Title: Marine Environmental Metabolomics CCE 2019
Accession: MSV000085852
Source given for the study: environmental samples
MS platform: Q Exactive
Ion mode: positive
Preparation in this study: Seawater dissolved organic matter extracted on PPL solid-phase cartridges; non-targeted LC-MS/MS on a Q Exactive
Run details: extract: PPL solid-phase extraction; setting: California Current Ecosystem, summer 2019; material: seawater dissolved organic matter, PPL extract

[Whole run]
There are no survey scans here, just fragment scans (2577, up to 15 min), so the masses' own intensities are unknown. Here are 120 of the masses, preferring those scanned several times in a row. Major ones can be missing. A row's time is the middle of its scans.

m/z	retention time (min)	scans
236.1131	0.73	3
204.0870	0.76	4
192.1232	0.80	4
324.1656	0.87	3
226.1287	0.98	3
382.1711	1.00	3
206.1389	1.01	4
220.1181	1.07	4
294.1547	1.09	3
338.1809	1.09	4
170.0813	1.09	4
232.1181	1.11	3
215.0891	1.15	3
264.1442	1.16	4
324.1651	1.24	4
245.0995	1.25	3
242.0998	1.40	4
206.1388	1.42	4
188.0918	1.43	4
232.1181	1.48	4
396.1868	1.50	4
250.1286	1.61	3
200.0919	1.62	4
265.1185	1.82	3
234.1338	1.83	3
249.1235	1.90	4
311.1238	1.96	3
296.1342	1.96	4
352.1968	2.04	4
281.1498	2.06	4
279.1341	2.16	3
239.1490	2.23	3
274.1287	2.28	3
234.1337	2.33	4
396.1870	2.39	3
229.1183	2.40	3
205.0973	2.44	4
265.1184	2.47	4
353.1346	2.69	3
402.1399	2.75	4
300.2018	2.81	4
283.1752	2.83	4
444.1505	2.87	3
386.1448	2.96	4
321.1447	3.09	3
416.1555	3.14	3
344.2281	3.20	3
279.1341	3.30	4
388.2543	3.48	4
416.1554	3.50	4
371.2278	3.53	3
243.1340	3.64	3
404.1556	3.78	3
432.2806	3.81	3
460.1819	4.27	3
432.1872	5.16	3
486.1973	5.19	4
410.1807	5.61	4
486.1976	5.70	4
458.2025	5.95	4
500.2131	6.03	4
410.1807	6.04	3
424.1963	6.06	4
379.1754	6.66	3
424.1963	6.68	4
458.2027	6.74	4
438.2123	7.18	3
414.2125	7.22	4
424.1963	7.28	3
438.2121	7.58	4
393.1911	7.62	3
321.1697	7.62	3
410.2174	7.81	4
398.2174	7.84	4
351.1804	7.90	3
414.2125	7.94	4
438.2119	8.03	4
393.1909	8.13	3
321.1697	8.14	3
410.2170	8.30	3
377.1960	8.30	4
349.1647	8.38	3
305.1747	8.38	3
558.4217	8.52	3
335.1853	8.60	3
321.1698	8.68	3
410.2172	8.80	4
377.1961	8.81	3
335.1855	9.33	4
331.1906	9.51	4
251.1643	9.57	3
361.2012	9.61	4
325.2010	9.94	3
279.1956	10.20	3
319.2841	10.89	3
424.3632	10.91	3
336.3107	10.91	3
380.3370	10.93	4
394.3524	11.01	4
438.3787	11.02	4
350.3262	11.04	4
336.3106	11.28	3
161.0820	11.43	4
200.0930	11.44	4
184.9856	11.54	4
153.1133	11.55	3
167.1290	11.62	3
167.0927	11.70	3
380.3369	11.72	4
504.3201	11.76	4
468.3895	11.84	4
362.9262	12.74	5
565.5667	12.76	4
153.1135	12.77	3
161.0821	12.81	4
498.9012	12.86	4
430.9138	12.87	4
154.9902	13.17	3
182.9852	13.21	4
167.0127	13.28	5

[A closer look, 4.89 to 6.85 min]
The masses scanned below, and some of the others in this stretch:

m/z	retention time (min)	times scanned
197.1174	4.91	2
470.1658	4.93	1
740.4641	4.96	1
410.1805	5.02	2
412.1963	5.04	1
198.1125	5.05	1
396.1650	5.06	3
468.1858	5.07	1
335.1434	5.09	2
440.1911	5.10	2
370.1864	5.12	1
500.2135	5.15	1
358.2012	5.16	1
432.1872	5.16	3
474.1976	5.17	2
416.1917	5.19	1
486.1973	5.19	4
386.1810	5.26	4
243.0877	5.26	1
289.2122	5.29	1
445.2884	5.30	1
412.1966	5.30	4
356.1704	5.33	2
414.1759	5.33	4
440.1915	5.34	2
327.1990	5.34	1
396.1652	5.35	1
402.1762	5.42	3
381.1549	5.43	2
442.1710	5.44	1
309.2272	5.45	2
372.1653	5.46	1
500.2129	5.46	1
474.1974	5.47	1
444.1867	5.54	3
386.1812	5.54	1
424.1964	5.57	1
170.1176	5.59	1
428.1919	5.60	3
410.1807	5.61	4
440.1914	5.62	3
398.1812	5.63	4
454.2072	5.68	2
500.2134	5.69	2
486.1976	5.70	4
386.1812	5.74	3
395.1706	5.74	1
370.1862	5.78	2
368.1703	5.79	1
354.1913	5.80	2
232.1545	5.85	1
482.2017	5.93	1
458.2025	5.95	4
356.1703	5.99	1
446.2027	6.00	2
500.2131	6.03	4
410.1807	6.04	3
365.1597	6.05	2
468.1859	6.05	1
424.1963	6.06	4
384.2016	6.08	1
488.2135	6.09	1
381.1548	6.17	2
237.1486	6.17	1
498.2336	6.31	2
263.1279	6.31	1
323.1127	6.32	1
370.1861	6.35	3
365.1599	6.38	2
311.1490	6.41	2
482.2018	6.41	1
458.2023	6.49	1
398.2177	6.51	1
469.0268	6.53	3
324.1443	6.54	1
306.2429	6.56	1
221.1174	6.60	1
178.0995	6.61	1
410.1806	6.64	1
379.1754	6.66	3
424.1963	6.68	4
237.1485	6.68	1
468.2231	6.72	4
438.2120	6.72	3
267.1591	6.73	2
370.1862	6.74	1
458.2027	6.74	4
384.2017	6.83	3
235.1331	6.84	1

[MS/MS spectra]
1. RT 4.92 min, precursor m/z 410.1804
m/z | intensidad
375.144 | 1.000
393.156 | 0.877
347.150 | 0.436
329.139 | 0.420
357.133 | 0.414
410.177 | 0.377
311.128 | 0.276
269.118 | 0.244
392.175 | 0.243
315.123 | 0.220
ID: C20H28NO8+; most likely C20H24O8 as [M+NH4]+. No structure assigned. (p = 0.95).
Peak formulas, by exact mass:
269.118 = C17H17O3+
311.128 = C19H19O4+
315.123 = C18H19O5+
329.139 = C19H21O5+
347.150 = C19H23O6+ (loss of CH5NO2)
357.133 = C20H21O6+ (loss of 2 H2O + NH3)
375.144 = C20H23O7+ (loss of H2O + NH3)
393.156 = C20H25O8+ (loss of NH3)
410.177 = C20H28NO8+ precursor

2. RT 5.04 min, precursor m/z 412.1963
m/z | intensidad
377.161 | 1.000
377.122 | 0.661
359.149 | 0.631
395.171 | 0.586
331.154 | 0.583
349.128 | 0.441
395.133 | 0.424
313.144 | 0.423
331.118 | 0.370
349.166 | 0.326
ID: C20H30NO8+; most likely C20H26O8 as [M+NH4]+. No structure assigned. (p = 0.98).
Peak formulas, by exact mass:
313.144 = C19H21O4+
331.118 = C18H19O6+
331.154 = C19H23O5+
349.128 = C18H21O7+
349.166 = C19H25O6+ (loss of CH5NO2)
359.149 = C20H23O6+ (loss of 2 H2O + NH3)
377.161 = C20H25O7+ (loss of H2O + NH3)
395.171 = C20H27O8+ (loss of NH3)

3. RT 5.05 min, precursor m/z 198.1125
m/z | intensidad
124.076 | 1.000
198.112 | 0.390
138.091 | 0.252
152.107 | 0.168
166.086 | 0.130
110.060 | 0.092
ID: C10H16NO3+; most likely C10H15NO3 as [M+H]+. No structure assigned. (p = 0.72).
Peak formulas, by exact mass:
110.060 = C6H8NO+ (loss of C4H8O2)
124.076 = C7H10NO+ (loss of C3H6O2)
138.091 = C8H12NO+ (loss of C2H4O2)
152.107 = C9H14NO+ (loss of CH2O2)
166.086 = C9H12NO2+ (loss of CH4O)
198.112 = C10H16NO3+ precursor

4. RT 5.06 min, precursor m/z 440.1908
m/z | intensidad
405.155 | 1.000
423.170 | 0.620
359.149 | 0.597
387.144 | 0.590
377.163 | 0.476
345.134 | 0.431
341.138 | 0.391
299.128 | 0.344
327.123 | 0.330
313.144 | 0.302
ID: C21H30NO9+; most likely C21H26O9 as [M+NH4]+. No structure assigned. (p = 0.94).
Peak formulas, by exact mass:
299.128 = C18H19O4+
313.144 = C19H21O4+
327.123 = C19H19O5+
341.138 = C20H21O5+
345.134 = C19H21O6+
359.149 = C20H23O6+
387.144 = C21H23O7+ (loss of 2 H2O + NH3)
405.155 = C21H25O8+ (loss of H2O + NH3)

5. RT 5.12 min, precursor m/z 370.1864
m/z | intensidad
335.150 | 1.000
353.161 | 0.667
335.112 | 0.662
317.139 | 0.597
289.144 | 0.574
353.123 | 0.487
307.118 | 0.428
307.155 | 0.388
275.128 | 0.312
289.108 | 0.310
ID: C18H28NO7+; most likely C18H24O7 as [M+NH4]+. No structure assigned. (p = 0.98).
Peak formulas, by exact mass:
275.128 = C16H19O4+
289.108 = C16H17O5+
289.144 = C17H21O4+
307.118 = C16H19O6+
307.155 = C17H23O5+ (loss of CH5NO2)
317.139 = C18H21O5+ (loss of 2 H2O + NH3)
335.150 = C18H23O6+ (loss of H2O + NH3)
353.161 = C18H25O7+ (loss of NH3)

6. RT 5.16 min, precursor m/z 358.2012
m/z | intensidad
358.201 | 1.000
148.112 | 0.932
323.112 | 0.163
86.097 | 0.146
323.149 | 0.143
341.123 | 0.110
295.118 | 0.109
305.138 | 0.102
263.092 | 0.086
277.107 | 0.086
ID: Best ion formula, uncertain: C21H28NO4+. The call may need more than this one scan. (p = 0.76)

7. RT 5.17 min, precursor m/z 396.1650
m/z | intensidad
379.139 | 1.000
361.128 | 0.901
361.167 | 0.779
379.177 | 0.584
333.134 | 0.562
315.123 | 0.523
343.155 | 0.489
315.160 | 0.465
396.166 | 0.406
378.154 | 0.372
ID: Composition C19H26NO8+; not identified further. (p = 0.99).
Peak formulas, by exact mass:
315.123 = C18H19O5+
333.134 = C18H21O6+ (loss of CH5NO2)
361.128 = C19H21O7+ (loss of H2O + NH3)
379.139 = C19H23O8+ (loss of NH3)
396.166 = C19H26NO8+ precursor

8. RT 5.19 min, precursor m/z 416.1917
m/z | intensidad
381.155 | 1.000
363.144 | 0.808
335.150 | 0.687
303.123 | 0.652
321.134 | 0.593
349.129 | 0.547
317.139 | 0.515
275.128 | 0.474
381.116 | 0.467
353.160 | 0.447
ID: C19H30NO9+; most likely C19H26O9 as [M+NH4]+. No structure assigned. (p = 0.97).
Peak formulas, by exact mass:
275.128 = C16H19O4+
303.123 = C17H19O5+
317.139 = C18H21O5+
321.134 = C17H21O6+
335.150 = C18H23O6+
349.129 = C18H21O7+
353.160 = C18H25O7+ (loss of CH5NO2)
363.144 = C19H23O7+ (loss of 2 H2O + NH3)
381.155 = C19H25O8+ (loss of H2O + NH3)

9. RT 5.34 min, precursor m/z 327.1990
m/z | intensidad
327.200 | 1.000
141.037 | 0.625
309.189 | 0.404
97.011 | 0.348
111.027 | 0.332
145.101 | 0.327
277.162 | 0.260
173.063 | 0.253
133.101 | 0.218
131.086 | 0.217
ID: Composition C18H31O3S+; not identified further. (p = 0.95).
Peak formulas, by exact mass:
97.011 = C5H5S+
111.027 = C6H7S+
131.086 = C10H11+
133.101 = C10H13+
141.037 = C7H9OS+
145.101 = C11H13+
173.063 = C8H13O2S+
277.162 = C17H25OS+
309.189 = C18H29O2S+ (loss of H2O)
327.200 = C18H31O3S+ precursor

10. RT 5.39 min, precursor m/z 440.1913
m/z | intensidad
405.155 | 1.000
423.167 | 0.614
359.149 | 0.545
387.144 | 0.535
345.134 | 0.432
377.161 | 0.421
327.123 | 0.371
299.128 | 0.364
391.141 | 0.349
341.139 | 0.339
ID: C21H30NO9+; most likely C21H26O9 as [M+NH4]+. No structure assigned. (p = 0.93).
Peak formulas, by exact mass:
299.128 = C18H19O4+
327.123 = C19H19O5+
341.139 = C20H21O5+
345.134 = C19H21O6+
359.149 = C20H23O6+
377.161 = C20H25O7+ (loss of CH5NO2)
387.144 = C21H23O7+ (loss of 2 H2O + NH3)
391.141 = C20H23O8+
405.155 = C21H25O8+ (loss of H2O + NH3)
423.167 = C21H27O9+ (loss of NH3)

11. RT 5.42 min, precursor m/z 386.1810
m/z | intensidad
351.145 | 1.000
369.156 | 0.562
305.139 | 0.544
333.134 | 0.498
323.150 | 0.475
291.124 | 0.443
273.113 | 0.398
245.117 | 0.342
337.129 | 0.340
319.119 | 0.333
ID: C18H28NO8+; most likely C18H24O8 as [M+NH4]+. No structure assigned. (p = 0.98).
Peak formulas, by exact mass:
245.117 = C15H17O3+
273.113 = C16H17O4+
291.124 = C16H19O5+
305.139 = C17H21O5+
319.119 = C17H19O6+
323.150 = C17H23O6+ (loss of CH5NO2)
333.134 = C18H21O6+ (loss of 2 H2O + NH3)
337.129 = C17H21O7+
351.145 = C18H23O7+ (loss of H2O + NH3)
369.156 = C18H25O8+ (loss of NH3)

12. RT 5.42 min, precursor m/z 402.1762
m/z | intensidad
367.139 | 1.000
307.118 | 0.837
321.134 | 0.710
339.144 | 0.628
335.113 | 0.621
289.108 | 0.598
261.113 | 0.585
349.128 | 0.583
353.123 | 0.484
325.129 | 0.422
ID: C18H28NO9+; most likely C18H24O9 as [M+NH4]+. No structure assigned. (p = 0.98).
Peak formulas, by exact mass:
261.113 = C15H17O4+
289.108 = C16H17O5+
307.118 = C16H19O6+
321.134 = C17H21O6+
325.129 = C16H21O7+ (loss of C2H7NO2)
335.113 = C17H19O7+
339.144 = C17H23O7+ (loss of CH5NO2)
349.128 = C18H21O7+ (loss of 2 H2O + NH3)
353.123 = C17H21O8+
367.139 = C18H23O8+ (loss of H2O + NH3)

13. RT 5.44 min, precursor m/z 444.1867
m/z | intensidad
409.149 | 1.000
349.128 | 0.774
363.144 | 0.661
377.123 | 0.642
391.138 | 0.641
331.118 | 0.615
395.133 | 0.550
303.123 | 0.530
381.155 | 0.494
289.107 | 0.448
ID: C20H30NO10+; most likely C20H26O10 as [M+NH4]+. No structure assigned. (p = 0.97).
Peak formulas, by exact mass:
303.123 = C17H19O5+
331.118 = C18H19O6+
349.128 = C18H21O7+
363.144 = C19H23O7+
377.123 = C19H21O8+
381.155 = C19H25O8+ (loss of CH5NO2)
409.149 = C20H25O9+ (loss of H2O + NH3)

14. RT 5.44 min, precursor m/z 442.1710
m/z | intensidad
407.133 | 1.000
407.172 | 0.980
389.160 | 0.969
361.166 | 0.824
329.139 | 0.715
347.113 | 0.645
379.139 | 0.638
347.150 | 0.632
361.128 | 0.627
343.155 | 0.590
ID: C20H28NO10+; most likely C20H24O10 as [M+NH4]+. No structure assigned. (p = 0.96).
Peak formulas, by exact mass:
329.139 = C19H21O5+
347.113 = C18H19O7+
347.150 = C19H23O6+ (loss of CH5NO4)
361.128 = C19H21O7+
379.139 = C19H23O8+ (loss of CH5NO2)
407.133 = C20H23O9+ (loss of H2O + NH3)

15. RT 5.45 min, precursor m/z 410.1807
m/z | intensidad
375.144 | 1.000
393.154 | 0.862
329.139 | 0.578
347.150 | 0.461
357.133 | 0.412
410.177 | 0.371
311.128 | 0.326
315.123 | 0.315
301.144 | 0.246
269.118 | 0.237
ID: C20H28NO8+; most likely C20H24O8 as [M+NH4]+. No structure assigned. (p = 0.96).
Peak formulas, by exact mass:
269.118 = C17H17O3+
301.144 = C18H21O4+
311.128 = C19H19O4+
315.123 = C18H19O5+
329.139 = C19H21O5+
347.150 = C19H23O6+ (loss of CH5NO2)
357.133 = C20H21O6+ (loss of 2 H2O + NH3)
375.144 = C20H23O7+ (loss of H2O + NH3)
410.177 = C20H28NO8+ precursor

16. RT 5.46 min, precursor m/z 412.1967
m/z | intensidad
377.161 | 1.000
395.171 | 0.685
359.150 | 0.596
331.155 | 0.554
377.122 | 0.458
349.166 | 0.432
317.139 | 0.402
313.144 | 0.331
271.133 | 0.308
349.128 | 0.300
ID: C20H30NO8+; most likely C20H26O8 as [M+NH4]+. No structure assigned. (p = 0.99).
Peak formulas, by exact mass:
271.133 = C17H19O3+
313.144 = C19H21O4+
317.139 = C18H21O5+
331.155 = C19H23O5+
349.166 = C19H25O6+ (loss of CH5NO2)
359.150 = C20H23O6+ (loss of 2 H2O + NH3)
377.161 = C20H25O7+ (loss of H2O + NH3)
395.171 = C20H27O8+ (loss of NH3)

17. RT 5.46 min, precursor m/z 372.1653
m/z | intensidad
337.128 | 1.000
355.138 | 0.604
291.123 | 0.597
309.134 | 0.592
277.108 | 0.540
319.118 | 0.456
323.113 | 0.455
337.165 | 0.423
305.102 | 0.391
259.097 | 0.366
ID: C17H26NO8+; most likely C17H22O8 as [M+NH4]+. No structure assigned. (p = 0.99).
Peak formulas, by exact mass:
259.097 = C15H15O4+
277.108 = C15H17O5+
291.123 = C16H19O5+
305.102 = C16H17O6+
309.134 = C16H21O6+ (loss of CH5NO2)
319.118 = C17H19O6+ (loss of 2 H2O + NH3)
323.113 = C16H19O7+
337.128 = C17H21O7+ (loss of H2O + NH3)

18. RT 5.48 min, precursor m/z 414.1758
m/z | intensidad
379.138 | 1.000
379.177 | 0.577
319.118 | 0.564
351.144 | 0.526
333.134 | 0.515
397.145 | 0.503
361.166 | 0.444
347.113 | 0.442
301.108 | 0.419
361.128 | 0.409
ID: C19H28NO9+; most likely C19H24O9 as [M+NH4]+. No structure assigned. (p = 0.99).
Peak formulas, by exact mass:
301.108 = C17H17O5+
319.118 = C17H19O6+
333.134 = C18H21O6+
347.113 = C18H19O7+
351.144 = C18H23O7+ (loss of CH5NO2)
361.128 = C19H21O7+ (loss of 2 H2O + NH3)
379.138 = C19H23O8+ (loss of H2O + NH3)

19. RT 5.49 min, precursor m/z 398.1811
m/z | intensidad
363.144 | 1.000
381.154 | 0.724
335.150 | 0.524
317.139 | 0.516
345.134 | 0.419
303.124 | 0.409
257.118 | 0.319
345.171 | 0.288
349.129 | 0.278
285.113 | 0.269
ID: C19H28NO8+; most likely C19H24O8 as [M+NH4]+. No structure assigned. (p = 0.99).
Peak formulas, by exact mass:
257.118 = C16H17O3+
285.113 = C17H17O4+
303.124 = C17H19O5+
317.139 = C18H21O5+
335.150 = C18H23O6+ (loss of CH5NO2)
345.134 = C19H21O6+ (loss of 2 H2O + NH3)
349.129 = C18H21O7+
363.144 = C19H23O7+ (loss of H2O + NH3)
381.154 = C19H25O8+ (loss of NH3)

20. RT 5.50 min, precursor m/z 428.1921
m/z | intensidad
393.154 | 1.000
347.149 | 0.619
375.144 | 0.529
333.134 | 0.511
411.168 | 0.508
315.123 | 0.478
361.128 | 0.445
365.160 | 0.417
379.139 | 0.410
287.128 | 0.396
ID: C20H30NO9+; most likely C20H26O9 as [M+NH4]+. No structure assigned. (p = 0.98).
Peak formulas, by exact mass:
287.128 = C17H19O4+
315.123 = C18H19O5+
333.134 = C18H21O6+
347.149 = C19H23O6+
361.128 = C19H21O7+
365.160 = C19H25O7+ (loss of CH5NO2)
375.144 = C20H23O7+ (loss of 2 H2O + NH3)
379.139 = C19H23O8+
393.154 = C20H25O8+ (loss of H2O + NH3)
411.168 = C20H27O9+ (loss of NH3)

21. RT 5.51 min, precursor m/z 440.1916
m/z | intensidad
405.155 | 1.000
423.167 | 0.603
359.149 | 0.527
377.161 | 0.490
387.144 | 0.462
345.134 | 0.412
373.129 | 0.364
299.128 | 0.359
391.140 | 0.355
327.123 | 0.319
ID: Composition C21H30NO9+; not identified further. (p = 1.00).
Peak formulas, by exact mass:
299.128 = C18H19O4+
327.123 = C19H19O5+
345.134 = C19H21O6+
359.149 = C20H23O6+
373.129 = C20H21O7+
377.161 = C20H25O7+ (loss of CH5NO2)
387.144 = C21H23O7+ (loss of 2 H2O + NH3)
391.140 = C20H23O8+
405.155 = C21H25O8+ (loss of H2O + NH3)
423.167 = C21H27O9+ (loss of NH3)

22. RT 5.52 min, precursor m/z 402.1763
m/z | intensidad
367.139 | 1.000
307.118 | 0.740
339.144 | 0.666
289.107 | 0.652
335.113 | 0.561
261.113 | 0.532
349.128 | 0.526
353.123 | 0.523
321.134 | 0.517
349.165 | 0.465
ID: C18H28NO9+; most likely C18H24O9 as [M+NH4]+. No structure assigned. (p = 0.99).
Peak formulas, by exact mass:
261.113 = C15H17O4+
289.107 = C16H17O5+
307.118 = C16H19O6+
321.134 = C17H21O6+
335.113 = C17H19O7+
339.144 = C17H23O7+ (loss of CH5NO2)
349.128 = C18H21O7+ (loss of 2 H2O + NH3)
353.123 = C17H21O8+
367.139 = C18H23O8+ (loss of H2O + NH3)

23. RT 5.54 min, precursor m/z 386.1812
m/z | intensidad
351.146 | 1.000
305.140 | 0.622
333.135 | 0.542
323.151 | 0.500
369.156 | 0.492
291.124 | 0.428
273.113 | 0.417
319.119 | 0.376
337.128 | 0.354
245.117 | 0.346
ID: C18H28NO8+; most likely C18H24O8 as [M+NH4]+. No structure assigned. (p = 0.99).
Peak formulas, by exact mass:
245.117 = C15H17O3+
273.113 = C16H17O4+
291.124 = C16H19O5+
305.140 = C17H21O5+
319.119 = C17H19O6+
323.151 = C17H23O6+ (loss of CH5NO2)
333.135 = C18H21O6+ (loss of 2 H2O + NH3)
337.128 = C17H21O7+
351.146 = C18H23O7+ (loss of H2O + NH3)
369.156 = C18H25O8+ (loss of NH3)

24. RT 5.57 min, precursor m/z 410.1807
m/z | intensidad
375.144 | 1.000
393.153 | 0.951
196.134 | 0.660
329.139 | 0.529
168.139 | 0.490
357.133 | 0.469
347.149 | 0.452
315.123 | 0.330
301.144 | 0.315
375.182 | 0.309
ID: Composition C20H28NO8+; not identified further. (p = 0.99).
Peak formulas, by exact mass:
168.139 = C10H18NO+
196.134 = C11H18NO2+
301.144 = C18H21O4+
315.123 = C18H19O5+
329.139 = C19H21O5+
347.149 = C19H23O6+ (loss of CH5NO2)
357.133 = C20H21O6+ (loss of 2 H2O + NH3)
375.144 = C20H23O7+ (loss of H2O + NH3)

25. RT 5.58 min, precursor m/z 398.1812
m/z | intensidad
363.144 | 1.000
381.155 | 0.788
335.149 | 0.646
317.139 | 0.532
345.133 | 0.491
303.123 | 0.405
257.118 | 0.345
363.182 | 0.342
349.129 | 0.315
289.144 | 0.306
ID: Composition C19H28NO8+; not identified further. (p = 1.00).
Peak formulas, by exact mass:
257.118 = C16H17O3+
289.144 = C17H21O4+
303.123 = C17H19O5+
317.139 = C18H21O5+
335.149 = C18H23O6+ (loss of CH5NO2)
345.133 = C19H21O6+ (loss of 2 H2O + NH3)
349.129 = C18H21O7+
363.144 = C19H23O7+ (loss of H2O + NH3)
381.155 = C19H25O8+ (loss of NH3)

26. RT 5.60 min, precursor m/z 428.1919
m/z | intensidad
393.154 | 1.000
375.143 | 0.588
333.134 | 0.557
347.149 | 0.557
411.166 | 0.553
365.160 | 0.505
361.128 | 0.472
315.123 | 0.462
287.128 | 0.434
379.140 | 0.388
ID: C20H30NO9+; most likely C20H26O9 as [M+NH4]+. No structure assigned. (p = 0.97).
Peak formulas, by exact mass:
287.128 = C17H19O4+
315.123 = C18H19O5+
333.134 = C18H21O6+
347.149 = C19H23O6+
361.128 = C19H21O7+
365.160 = C19H25O7+ (loss of CH5NO2)
375.143 = C20H23O7+ (loss of 2 H2O + NH3)
379.140 = C19H23O8+
393.154 = C20H25O8+ (loss of H2O + NH3)
411.166 = C20H27O9+ (loss of NH3)

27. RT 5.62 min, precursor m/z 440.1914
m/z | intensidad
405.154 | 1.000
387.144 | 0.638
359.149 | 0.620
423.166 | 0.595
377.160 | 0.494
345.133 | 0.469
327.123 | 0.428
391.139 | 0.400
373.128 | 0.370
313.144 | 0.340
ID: C21H30NO9+; most likely C21H26O9 as [M+NH4]+. No structure assigned. (p = 0.96).
Peak formulas, by exact mass:
313.144 = C19H21O4+
327.123 = C19H19O5+
345.133 = C19H21O6+
359.149 = C20H23O6+
373.128 = C20H21O7+
377.160 = C20H25O7+ (loss of CH5NO2)
387.144 = C21H23O7+ (loss of 2 H2O + NH3)
391.139 = C20H23O8+
405.154 = C21H25O8+ (loss of H2O + NH3)
423.166 = C21H27O9+ (loss of NH3)

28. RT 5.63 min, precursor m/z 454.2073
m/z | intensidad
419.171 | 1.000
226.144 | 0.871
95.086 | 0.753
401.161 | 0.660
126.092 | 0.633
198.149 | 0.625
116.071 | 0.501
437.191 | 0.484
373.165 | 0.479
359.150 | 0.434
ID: Composition C22H32NO9+; not identified further. (p = 0.97).
Peak formulas, by exact mass:
95.086 = C7H11+
198.149 = C11H20NO2+
226.144 = C12H20NO3+
359.150 = C20H23O6+
373.165 = C21H25O6+
401.161 = C22H25O7+ (loss of 2 H2O + NH3)
419.171 = C22H27O8+ (loss of H2O + NH3)

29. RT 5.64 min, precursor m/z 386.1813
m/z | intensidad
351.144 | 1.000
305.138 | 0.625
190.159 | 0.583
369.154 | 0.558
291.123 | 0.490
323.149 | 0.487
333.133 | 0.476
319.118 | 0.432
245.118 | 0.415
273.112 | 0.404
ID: Composition C18H28NO8+; not identified further. (p = 1.00).
Peak formulas, by exact mass:
190.159 = C13H20N+
245.118 = C15H17O3+
273.112 = C16H17O4+
291.123 = C16H19O5+
305.138 = C17H21O5+
319.118 = C17H19O6+
323.149 = C17H23O6+ (loss of CH5NO2)
333.133 = C18H21O6+ (loss of 2 H2O + NH3)
351.144 = C18H23O7+ (loss of H2O + NH3)
369.154 = C18H25O8+ (loss of NH3)

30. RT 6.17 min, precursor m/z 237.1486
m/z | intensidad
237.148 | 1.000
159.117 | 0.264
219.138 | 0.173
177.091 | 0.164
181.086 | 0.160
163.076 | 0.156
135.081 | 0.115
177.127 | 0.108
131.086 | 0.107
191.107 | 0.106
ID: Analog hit: Zerumbone epoxide | CC1=CCCC2(C)OC2CC(C)(C)C=CC1=O | [M+H]+ | delta +1.9793 | +O -CH2. Ion C14H21O3+, neutral C14H20O3. The formula is firmer than the structure.
Peak formulas, by exact mass:
131.086 = C10H11+
135.081 = C9H11O+
159.117 = C12H15+ (loss of C2H6O3)
163.076 = C10H11O2+ (loss of C4H10O)
177.091 = C11H13O2+ (loss of C3H8O)
181.086 = C10H13O3+ (loss of C4H8)
191.107 = C12H15O2+ (loss of C2H6O)
219.138 = C14H19O2+ (loss of H2O)
237.148 = C14H21O3+ precursor

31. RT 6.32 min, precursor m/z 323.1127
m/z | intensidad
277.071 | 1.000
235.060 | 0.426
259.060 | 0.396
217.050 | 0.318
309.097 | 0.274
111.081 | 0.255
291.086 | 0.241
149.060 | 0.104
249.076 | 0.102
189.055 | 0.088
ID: Composition C16H19O7+; not identified further. (p = 1.00).
Peak formulas, by exact mass:
111.081 = C7H11O+
149.060 = C9H9O2+
189.055 = C11H9O3+
217.050 = C12H9O4+
235.060 = C12H11O5+ (loss of C4H8O2)
249.076 = C13H13O5+ (loss of C3H6O2)
259.060 = C14H11O5+
277.071 = C14H13O6+ (loss of C2H6O)
291.086 = C15H15O6+ (loss of CH4O)
309.097 = C15H17O7+ (loss of CH2)

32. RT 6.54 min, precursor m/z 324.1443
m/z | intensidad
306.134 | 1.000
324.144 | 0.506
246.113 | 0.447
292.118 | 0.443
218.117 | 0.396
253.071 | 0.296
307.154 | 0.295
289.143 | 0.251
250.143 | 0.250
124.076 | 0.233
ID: C16H22NO6+; most likely C16H21NO6 as [M+H]+. No structure assigned. (p = 0.87).
Peak formulas, by exact mass:
124.076 = C7H10NO+
218.117 = C13H16NO2+
246.113 = C14H16NO3+ (loss of C2H6O3)
250.143 = C14H20NO3+ (loss of C2H2O3)
253.071 = C12H13O6+ (loss of C4H9N)
292.118 = C15H18NO5+ (loss of CH4O)
306.134 = C16H20NO5+ (loss of H2O)
324.144 = C16H22NO6+ precursor

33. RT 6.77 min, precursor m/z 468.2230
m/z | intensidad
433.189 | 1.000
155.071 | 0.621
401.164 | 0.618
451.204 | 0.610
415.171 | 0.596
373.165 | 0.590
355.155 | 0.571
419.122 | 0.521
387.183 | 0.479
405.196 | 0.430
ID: C23H34NO9+; most likely C23H30O9 as [M+NH4]+. No structure assigned. (p = 0.97).
Peak formulas, by exact mass:
155.071 = C8H11O3+
355.155 = C21H23O5+
373.165 = C21H25O6+
387.183 = C22H27O6+
433.189 = C23H29O8+ (loss of H2O + NH3)

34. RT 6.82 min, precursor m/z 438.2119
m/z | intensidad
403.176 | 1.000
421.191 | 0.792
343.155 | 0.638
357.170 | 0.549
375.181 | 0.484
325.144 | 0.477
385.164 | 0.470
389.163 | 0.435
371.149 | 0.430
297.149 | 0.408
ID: C22H32NO8+; most likely C22H28O8 as [M+NH4]+. No structure assigned. (p = 0.97). Class: Prenol lipids.
Peak formulas, by exact mass:
297.149 = C19H21O3+
325.144 = C20H21O4+
343.155 = C20H23O5+
357.170 = C21H25O5+
371.149 = C21H23O6+
375.181 = C21H27O6+ (loss of CH5NO2)
403.176 = C22H27O7+ (loss of H2O + NH3)

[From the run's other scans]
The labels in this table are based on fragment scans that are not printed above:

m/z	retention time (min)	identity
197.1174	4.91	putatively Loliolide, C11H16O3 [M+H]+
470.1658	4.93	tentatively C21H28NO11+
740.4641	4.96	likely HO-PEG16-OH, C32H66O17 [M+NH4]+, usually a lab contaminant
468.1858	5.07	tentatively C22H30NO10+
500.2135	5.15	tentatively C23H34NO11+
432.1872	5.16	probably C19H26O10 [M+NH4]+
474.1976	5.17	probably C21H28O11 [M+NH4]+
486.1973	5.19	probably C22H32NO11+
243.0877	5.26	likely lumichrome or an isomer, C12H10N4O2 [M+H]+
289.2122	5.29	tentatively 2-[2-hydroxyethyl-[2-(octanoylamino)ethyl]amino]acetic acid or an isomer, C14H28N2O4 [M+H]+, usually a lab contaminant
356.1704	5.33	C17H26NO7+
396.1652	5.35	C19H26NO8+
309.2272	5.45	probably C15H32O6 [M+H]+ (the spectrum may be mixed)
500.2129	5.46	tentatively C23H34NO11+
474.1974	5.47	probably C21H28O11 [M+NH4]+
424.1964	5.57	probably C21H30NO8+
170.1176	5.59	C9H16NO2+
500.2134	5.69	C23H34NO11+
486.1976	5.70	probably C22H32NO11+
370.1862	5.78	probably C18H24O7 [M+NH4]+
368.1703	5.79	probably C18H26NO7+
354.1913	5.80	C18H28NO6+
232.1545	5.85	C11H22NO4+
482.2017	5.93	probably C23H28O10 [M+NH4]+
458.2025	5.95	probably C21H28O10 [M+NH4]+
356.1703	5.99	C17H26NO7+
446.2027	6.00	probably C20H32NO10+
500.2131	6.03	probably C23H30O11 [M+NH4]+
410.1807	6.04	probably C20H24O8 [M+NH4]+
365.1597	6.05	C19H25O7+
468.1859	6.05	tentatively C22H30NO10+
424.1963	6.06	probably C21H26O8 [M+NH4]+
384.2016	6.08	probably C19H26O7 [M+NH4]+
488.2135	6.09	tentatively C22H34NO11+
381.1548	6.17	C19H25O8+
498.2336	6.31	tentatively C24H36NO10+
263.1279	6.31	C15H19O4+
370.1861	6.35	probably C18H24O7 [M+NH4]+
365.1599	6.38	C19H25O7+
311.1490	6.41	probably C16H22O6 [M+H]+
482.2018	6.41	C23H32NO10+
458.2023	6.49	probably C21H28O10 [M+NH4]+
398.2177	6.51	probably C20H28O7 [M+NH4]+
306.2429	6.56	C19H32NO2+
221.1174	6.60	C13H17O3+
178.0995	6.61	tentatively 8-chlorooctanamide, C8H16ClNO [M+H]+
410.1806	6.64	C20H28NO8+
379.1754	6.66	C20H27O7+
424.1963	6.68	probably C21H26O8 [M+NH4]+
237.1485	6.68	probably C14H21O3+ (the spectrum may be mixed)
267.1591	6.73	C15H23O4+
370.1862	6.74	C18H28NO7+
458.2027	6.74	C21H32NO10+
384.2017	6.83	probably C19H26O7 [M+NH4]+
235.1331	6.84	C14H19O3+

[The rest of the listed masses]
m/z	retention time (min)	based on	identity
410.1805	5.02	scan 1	probably C20H24O8 [M+NH4]+
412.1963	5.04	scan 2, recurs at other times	probably C20H26O8 [M+NH4]+ (perhaps background, or a peak's tail)
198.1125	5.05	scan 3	probably C10H15NO3 [M+H]+
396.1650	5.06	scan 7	C19H26NO8+
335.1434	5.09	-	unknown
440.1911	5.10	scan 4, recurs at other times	probably C21H26O9 [M+NH4]+ (perhaps background, or a peak's tail)
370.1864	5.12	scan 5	probably C18H24O7 [M+NH4]+
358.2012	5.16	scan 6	tentatively C21H28NO4+
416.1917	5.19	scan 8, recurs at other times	probably C19H26O9 [M+NH4]+ (perhaps background, or a peak's tail)
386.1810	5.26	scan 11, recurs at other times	probably C18H24O8 [M+NH4]+ (perhaps background, or a peak's tail)
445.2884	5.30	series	likely an ethoxylated polymer, in a series 44.026 Da apart in neutral mass
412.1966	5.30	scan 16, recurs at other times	probably C20H26O8 [M+NH4]+ (perhaps background, or a peak's tail)
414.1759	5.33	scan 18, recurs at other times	probably C19H24O9 [M+NH4]+ (perhaps background, or a peak's tail)
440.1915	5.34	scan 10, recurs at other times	probably C21H26O9 [M+NH4]+ (perhaps background, or a peak's tail)
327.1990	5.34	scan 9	C18H31O3S+
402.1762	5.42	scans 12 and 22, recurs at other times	probably C18H24O9 [M+NH4]+ (perhaps background, or a peak's tail)
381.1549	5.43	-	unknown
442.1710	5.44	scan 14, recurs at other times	probably C20H24O10 [M+NH4]+ (perhaps background, or a peak's tail)
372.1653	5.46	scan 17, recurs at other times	probably C17H22O8 [M+NH4]+ (perhaps background, or a peak's tail)
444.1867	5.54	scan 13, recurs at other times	probably C20H26O10 [M+NH4]+ (perhaps background, or a peak's tail)
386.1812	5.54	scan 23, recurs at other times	probably C18H24O8 [M+NH4]+ (perhaps background, or a peak's tail)
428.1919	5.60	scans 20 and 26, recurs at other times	probably C20H26O9 [M+NH4]+ (perhaps background, or a peak's tail)
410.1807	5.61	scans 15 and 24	probably C20H24O8 [M+NH4]+
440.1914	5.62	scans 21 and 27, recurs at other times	probably C21H26O9 [M+NH4]+ (perhaps background, or a peak's tail)
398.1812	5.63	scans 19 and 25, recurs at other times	probably C19H24O8 [M+NH4]+ (perhaps background, or a peak's tail)
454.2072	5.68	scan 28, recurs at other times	C22H32NO9+ (perhaps background, or a peak's tail)
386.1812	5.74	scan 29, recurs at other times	C18H28NO8+ (perhaps background, or a peak's tail)
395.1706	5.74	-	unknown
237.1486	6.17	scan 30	probably C14H20O3 [M+H]+
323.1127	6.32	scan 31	C16H19O7+
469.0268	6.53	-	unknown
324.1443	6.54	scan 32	probably C16H21NO6 [M+H]+
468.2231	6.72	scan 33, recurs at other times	probably C23H30O9 [M+NH4]+ (perhaps background, or a peak's tail)
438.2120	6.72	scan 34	probably C22H28O8 [M+NH4]+